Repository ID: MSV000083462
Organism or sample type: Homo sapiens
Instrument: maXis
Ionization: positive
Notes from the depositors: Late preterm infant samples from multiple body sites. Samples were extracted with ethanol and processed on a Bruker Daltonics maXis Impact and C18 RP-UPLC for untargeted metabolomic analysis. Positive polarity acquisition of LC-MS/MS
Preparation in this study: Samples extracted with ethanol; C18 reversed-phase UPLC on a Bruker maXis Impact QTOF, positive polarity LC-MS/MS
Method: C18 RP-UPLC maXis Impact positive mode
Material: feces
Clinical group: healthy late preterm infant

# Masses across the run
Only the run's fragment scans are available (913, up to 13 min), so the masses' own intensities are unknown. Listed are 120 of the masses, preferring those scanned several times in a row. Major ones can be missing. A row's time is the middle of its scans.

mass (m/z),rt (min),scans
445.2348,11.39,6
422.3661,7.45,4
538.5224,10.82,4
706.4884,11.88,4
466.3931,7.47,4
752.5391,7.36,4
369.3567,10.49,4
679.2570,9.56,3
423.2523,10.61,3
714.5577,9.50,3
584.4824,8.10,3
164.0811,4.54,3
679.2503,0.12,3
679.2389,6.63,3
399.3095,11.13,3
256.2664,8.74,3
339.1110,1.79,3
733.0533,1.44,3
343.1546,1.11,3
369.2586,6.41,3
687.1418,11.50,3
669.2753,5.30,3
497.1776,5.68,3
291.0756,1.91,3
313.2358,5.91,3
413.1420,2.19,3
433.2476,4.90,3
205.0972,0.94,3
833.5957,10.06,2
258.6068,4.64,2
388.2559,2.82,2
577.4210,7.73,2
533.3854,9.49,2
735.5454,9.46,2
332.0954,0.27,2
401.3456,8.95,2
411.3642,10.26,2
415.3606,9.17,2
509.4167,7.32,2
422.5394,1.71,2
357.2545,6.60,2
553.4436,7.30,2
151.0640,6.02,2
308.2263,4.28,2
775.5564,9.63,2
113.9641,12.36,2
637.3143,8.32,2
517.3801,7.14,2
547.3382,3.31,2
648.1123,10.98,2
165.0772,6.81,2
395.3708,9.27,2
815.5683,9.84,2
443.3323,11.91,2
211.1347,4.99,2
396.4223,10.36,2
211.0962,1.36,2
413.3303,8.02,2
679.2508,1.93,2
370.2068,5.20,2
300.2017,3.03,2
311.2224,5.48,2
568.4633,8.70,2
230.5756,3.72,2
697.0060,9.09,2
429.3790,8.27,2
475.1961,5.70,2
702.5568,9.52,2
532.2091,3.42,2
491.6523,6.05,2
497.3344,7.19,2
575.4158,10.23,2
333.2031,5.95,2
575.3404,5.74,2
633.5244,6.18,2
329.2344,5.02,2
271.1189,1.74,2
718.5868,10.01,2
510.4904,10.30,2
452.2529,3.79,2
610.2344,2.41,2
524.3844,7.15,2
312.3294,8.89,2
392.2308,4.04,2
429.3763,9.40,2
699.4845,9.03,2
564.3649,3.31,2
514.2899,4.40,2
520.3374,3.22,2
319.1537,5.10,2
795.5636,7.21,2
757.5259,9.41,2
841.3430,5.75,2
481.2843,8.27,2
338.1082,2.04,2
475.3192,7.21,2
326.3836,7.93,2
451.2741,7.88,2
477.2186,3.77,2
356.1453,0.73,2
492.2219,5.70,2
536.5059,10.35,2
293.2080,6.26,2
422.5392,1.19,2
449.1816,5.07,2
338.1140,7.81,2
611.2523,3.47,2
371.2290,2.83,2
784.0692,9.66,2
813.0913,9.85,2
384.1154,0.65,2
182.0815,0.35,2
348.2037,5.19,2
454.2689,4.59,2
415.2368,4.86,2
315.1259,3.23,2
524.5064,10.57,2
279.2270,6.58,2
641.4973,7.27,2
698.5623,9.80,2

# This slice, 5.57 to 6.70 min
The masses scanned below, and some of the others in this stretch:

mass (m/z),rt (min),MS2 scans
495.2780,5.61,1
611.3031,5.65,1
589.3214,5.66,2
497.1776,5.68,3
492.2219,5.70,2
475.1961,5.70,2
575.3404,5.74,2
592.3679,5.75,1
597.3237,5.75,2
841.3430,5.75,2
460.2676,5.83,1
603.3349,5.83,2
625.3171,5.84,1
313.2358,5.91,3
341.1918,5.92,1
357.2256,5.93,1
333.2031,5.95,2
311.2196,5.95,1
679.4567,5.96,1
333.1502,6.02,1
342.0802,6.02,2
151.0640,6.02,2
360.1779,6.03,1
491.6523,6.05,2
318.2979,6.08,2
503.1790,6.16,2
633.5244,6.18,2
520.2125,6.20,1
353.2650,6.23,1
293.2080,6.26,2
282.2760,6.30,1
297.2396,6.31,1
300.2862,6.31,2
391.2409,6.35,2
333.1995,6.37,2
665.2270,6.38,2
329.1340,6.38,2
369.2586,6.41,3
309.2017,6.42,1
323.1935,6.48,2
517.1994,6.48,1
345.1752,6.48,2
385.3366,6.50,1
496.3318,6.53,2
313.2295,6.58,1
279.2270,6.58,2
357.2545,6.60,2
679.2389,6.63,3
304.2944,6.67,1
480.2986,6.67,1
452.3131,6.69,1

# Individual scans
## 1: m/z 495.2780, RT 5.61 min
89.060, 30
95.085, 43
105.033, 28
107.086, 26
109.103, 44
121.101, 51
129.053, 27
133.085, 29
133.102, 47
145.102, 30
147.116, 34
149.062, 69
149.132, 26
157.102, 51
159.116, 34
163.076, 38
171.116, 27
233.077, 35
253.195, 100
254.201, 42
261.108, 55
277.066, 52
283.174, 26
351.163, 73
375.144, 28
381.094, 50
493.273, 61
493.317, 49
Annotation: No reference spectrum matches. Formula: undetermined. Low-mass fragments fit 109.103 C8H13+, 89.060 C4H9O2+. Possible markers: 89.060 (polyethylene glycol unit).

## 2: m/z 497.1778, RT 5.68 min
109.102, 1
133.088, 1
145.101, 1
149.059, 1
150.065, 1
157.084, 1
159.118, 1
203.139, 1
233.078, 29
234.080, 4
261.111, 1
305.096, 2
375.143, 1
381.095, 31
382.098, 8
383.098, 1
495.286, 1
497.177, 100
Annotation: Ion C25H30NaO9+, likely [M+Na]+ of C25H30O9; structure open. (p = 0.92). Likely class: Benzene and substituted derivatives.
Peaks: 497.177 = C25H30NaO9+ (precursor); 381.095 = C19H18NaO7+; 233.078 = C11H14NaO4+; 157.084 = C6H14NaO3+

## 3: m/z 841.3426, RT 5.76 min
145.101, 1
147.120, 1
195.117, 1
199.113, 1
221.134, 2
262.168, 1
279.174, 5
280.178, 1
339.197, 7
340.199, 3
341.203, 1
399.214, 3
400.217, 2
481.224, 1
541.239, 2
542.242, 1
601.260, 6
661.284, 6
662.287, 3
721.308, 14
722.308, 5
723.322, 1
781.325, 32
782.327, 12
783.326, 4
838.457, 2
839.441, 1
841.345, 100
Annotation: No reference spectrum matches. Formula: undetermined. Mass differences fit C2H4O2 to 781.325, C6H12O6 to 661.284.

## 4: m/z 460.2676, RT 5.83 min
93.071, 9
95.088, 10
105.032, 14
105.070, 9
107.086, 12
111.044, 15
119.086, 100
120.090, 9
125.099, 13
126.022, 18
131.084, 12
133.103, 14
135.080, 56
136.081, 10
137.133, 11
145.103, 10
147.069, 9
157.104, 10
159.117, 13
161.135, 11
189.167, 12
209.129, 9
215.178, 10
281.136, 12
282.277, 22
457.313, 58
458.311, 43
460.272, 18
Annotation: Best ion formula, uncertain: C26H38NO6+. (p = 0.56).
Peaks: 460.272 = C26H38NO6+ (precursor); 215.178 = C16H23+; 161.135 = C12H17+; 159.117 = C12H15+; 157.104 = C12H13+; 145.103 = C11H13+; 137.133 = C10H17+; 135.080 = C9H11O+; 133.103 = C10H13+; 119.086 = C9H11+; 111.044 = C6H7O2+; 107.086 = C8H11+; 105.070 = C8H9+; 95.088 = C7H11+; 93.071 = C7H9+

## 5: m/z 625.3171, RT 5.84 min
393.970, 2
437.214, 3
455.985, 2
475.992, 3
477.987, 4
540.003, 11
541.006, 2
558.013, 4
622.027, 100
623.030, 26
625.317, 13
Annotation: Best ion formula, uncertain: C30H50NaO12+. A better scan would help confirm this. Some main peaks are unassigned, so the spectrum may be mixed.

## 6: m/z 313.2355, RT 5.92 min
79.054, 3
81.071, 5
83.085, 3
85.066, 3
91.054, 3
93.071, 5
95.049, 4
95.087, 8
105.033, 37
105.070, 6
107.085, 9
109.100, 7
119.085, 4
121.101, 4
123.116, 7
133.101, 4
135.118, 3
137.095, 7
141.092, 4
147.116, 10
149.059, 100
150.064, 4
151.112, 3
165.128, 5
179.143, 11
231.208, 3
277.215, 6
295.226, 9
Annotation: Ion formula C18H33O4+; adduct and structure open. A better scan would help confirm this. (p = 0.91).
Peaks: 295.226 = C18H31O3+; 277.215 = C18H29O2+; 179.143 = C12H19O+; 165.128 = C11H17O+; 149.059 = C9H9O2+; 147.116 = C11H15+; 137.095 = C9H13O+; 133.101 = C10H13+; 123.116 = C9H15+; 121.101 = C9H13+; 119.085 = C9H11+; 109.100 = C8H13+; 107.085 = C8H11+; 105.070 = C8H9+; 105.033 = C7H5O+; 95.087 = C7H11+; 93.071 = C7H9+; 81.071 = C6H9+

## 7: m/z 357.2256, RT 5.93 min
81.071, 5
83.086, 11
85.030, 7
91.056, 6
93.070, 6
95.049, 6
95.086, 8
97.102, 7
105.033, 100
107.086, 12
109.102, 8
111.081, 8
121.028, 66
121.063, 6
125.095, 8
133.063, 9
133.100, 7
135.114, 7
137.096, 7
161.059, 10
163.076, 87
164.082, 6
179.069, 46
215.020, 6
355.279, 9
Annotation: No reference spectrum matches. Formula: undetermined. Low-mass fragments fit 97.102 C7H13+, 85.030 C4H5O2+, 83.086 C6H11+, 81.071 C6H9+.

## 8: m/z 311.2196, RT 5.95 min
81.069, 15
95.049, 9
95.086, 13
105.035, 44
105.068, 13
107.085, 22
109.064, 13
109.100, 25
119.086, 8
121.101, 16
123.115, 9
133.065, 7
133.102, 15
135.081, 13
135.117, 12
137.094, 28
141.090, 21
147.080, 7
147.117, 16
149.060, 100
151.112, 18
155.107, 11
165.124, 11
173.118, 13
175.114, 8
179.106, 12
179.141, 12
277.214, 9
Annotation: Ion formula C18H31O4+; adduct and structure open. A better scan would help confirm this. (p = 0.96).
Peaks: 179.106 = C11H15O2+; 173.118 = C9H17O3+; 155.107 = C9H15O2+; 151.112 = C10H15O+; 149.060 = C9H9O2+; 147.117 = C11H15+; 147.080 = C10H11O+; 141.090 = C8H13O2+; 135.117 = C10H15+; 135.081 = C9H11O+; 133.102 = C10H13+; 133.065 = C9H9O+; 121.101 = C9H13+; 119.086 = C9H11+; 109.100 = C8H13+; 109.064 = C7H9O+; 107.085 = C8H11+; 105.035 = C7H5O+; 95.086 = C7H11+; 95.049 = C6H7O+; 81.069 = C6H9+

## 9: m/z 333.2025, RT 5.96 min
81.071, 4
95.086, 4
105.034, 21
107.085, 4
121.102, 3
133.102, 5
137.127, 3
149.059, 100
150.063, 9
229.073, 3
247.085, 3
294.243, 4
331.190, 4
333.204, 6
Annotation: Ion formula C18H30NaO4+; adduct and structure open. Another ion of the same compound would help confirm this. (p = 0.92).
Peaks: 333.204 = C18H30NaO4+ (precursor); 133.102 = C10H13+; 105.034 = C7H5O+; 81.071 = C6H9+

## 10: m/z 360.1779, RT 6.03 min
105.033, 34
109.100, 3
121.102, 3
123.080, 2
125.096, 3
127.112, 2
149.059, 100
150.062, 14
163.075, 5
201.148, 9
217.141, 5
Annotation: Ion formula C20H26NO5+; adduct and structure open. A better scan would help confirm this. (p = 0.91).
Peaks: 201.148 = C11H21O3+; 163.075 = C10H11O2+; 149.059 = C9H9O2+; 105.033 = C7H5O+

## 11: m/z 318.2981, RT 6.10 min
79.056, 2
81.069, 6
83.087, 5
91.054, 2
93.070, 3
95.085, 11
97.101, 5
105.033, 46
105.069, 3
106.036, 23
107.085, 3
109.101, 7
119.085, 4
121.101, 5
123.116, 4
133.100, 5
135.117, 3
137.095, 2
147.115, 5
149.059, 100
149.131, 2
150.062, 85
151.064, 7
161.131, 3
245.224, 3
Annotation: Best ion formula, uncertain: C18H40NO3+.

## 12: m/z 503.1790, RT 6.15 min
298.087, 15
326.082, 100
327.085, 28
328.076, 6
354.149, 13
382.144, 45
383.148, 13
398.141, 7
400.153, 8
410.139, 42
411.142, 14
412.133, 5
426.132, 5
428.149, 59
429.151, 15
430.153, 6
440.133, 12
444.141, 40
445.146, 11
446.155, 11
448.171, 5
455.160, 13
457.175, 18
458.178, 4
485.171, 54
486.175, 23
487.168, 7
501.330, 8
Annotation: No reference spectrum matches. Ranked ion formulas (unconfirmed): C23H27N4O9+, score 0.48. Mass differences fit H2O to 485.171, CH2O2 to 457.175, C2H5NO2 to 428.149.

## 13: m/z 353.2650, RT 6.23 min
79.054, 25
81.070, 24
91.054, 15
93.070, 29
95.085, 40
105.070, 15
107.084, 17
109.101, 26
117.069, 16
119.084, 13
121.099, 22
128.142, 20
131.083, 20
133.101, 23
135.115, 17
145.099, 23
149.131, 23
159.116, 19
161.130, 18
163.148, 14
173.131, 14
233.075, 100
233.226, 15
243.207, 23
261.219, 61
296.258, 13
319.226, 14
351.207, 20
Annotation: Best ion formula, uncertain: C21H35O4+. What was isolated is the M+2 isotope of that ion.

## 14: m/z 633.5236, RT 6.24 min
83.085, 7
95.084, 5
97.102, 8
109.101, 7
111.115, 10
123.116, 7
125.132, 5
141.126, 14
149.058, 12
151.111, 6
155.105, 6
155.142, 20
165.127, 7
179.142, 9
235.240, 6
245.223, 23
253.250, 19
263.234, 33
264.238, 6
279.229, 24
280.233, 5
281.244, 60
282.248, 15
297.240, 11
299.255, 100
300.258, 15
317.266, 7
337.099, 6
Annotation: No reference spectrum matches. Formula: undetermined. Low-mass fragments fit 125.132 C9H17+, 97.102 C7H13+, 83.085 C6H11+.

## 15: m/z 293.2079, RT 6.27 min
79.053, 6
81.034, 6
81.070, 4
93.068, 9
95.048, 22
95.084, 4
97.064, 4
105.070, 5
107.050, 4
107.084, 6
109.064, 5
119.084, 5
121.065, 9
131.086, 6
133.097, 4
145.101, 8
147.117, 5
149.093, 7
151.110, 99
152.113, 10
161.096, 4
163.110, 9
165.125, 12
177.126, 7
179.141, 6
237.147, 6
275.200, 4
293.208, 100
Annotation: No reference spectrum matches. Ranked ion formulas (unconfirmed): C13H29N2O5+, score 0.77. The first would be C13H28N2O5 as [M+H]+. Under C13H29N2O5+: peaks explained: 237.147 C9H21N2O5+, 179.141 C7H19N2O3+, 165.125 C6H17N2O3+, 163.110 C6H15N2O3+, 161.096 C11H13O+, 151.110 C5H15N2O3+, 149.093 C5H13N2O3+, 147.117 C11H15+, 145.101 C11H13+, 131.086 C10H11+, 121.065 C8H9O+, 119.084 C9H11+, 109.064 C7H9O+, 107.084 C8H11+, 107.050 C7H7O+, 105.070 C8H9+, 97.064 C6H9O+, 95.048 C6H7O+, 93.068 C7H9+, 81.070 C6H9+, 81.034 C5H5O+, 79.053 C6H7+.

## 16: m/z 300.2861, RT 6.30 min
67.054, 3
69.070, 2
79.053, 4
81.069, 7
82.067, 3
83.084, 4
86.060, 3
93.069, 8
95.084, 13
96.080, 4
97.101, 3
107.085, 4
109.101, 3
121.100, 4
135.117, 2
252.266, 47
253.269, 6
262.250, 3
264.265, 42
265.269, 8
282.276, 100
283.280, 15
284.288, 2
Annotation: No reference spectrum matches. Formula: undetermined. Mass differences fit H2O to 282.276, 2 H2O to 264.265.

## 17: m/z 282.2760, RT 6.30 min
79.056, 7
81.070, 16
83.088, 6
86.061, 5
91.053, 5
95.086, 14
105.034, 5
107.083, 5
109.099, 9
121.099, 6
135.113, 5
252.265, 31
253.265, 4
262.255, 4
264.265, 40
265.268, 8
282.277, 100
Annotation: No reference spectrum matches. Formula: undetermined. Mass differences fit H2O to 264.265, CH2O to 252.265. Low-mass fragments fit 79.056 C6H7+.

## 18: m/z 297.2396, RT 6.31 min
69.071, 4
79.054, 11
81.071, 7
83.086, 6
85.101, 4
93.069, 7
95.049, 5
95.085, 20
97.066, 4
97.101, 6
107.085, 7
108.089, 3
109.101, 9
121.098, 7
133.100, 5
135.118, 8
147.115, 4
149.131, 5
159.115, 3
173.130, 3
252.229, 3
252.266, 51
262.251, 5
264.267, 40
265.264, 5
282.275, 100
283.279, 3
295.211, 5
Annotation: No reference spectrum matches. Formula: undetermined. Low-mass fragments fit 97.101 C7H13+, 83.086 C6H11+, 81.071 C6H9+.

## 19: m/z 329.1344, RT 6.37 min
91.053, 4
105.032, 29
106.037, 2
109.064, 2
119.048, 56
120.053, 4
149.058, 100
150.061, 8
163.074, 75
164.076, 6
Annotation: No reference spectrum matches. Ranked ion formulas (unconfirmed): C14H21N2O7+, score 0.19.

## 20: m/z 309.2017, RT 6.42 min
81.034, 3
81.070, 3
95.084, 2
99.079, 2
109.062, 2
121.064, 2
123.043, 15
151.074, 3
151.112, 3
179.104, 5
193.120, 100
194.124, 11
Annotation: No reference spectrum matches. Ranked ion formulas (unconfirmed): C13H29N2O6+, score 0.14.

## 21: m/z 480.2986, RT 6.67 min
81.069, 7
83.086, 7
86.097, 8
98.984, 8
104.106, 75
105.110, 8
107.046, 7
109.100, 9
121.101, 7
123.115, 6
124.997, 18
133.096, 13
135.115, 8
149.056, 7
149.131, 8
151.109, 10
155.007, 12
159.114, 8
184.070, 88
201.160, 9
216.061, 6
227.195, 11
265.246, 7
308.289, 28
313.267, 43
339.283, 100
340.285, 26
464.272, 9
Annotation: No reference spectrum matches. Formula: undetermined. Mass differences fit C2H8NO4P to 339.283. Low-mass fragments fit 104.106 C5H14NO+, 86.097 C5H12N+, 83.086 C6H11+. Possible markers: 104.106 (choline).

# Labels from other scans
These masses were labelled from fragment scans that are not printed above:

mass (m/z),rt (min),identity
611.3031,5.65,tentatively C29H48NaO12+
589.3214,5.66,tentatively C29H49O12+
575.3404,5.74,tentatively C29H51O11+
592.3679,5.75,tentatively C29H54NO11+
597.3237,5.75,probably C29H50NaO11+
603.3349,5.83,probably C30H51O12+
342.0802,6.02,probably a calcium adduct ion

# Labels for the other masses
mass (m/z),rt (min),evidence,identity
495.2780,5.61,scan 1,unassigned
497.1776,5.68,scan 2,probably C25H30O9 [M+Na]+
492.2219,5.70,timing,probably [M+NH4]+ of the molecule that gives 497.1776 (C25H30O9)
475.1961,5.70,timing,probably [M+H]+ of the molecule that gives 497.1776 (C25H30O9)
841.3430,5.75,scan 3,unassigned
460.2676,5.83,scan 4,tentatively C26H38NO6+
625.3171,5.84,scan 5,tentatively C30H50NaO12+ (the spectrum may be mixed)
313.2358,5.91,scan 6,probably C18H33O4+
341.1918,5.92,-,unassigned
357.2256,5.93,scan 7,unassigned
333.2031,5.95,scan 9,probably C18H30NaO4+
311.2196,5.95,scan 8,probably C18H31O4+
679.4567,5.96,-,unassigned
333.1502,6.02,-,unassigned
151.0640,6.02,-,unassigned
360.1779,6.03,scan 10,probably C20H26NO5+
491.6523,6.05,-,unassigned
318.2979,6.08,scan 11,tentatively C18H40NO3+
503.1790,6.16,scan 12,unassigned
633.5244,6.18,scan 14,unassigned
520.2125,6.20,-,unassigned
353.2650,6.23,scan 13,perhaps an isotope peak of C21H35O4+
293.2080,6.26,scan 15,unassigned
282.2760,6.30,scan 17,unassigned
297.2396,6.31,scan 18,unassigned
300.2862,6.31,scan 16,unassigned
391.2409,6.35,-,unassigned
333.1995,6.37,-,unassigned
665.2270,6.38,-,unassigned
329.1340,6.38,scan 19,unassigned
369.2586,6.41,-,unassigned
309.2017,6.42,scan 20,unassigned
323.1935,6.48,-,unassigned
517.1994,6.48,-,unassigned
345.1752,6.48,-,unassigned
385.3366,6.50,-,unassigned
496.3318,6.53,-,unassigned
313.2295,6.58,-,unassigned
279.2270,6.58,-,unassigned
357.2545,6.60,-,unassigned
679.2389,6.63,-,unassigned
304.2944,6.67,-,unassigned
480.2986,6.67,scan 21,unassigned
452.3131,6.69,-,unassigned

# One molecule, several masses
- At 5.68 min, 3 masses probably come from one molecule, C25H30O9: 497.1776 [M+Na]+, 475.1961 [M+H]+ and 492.2219 [M+NH4]+.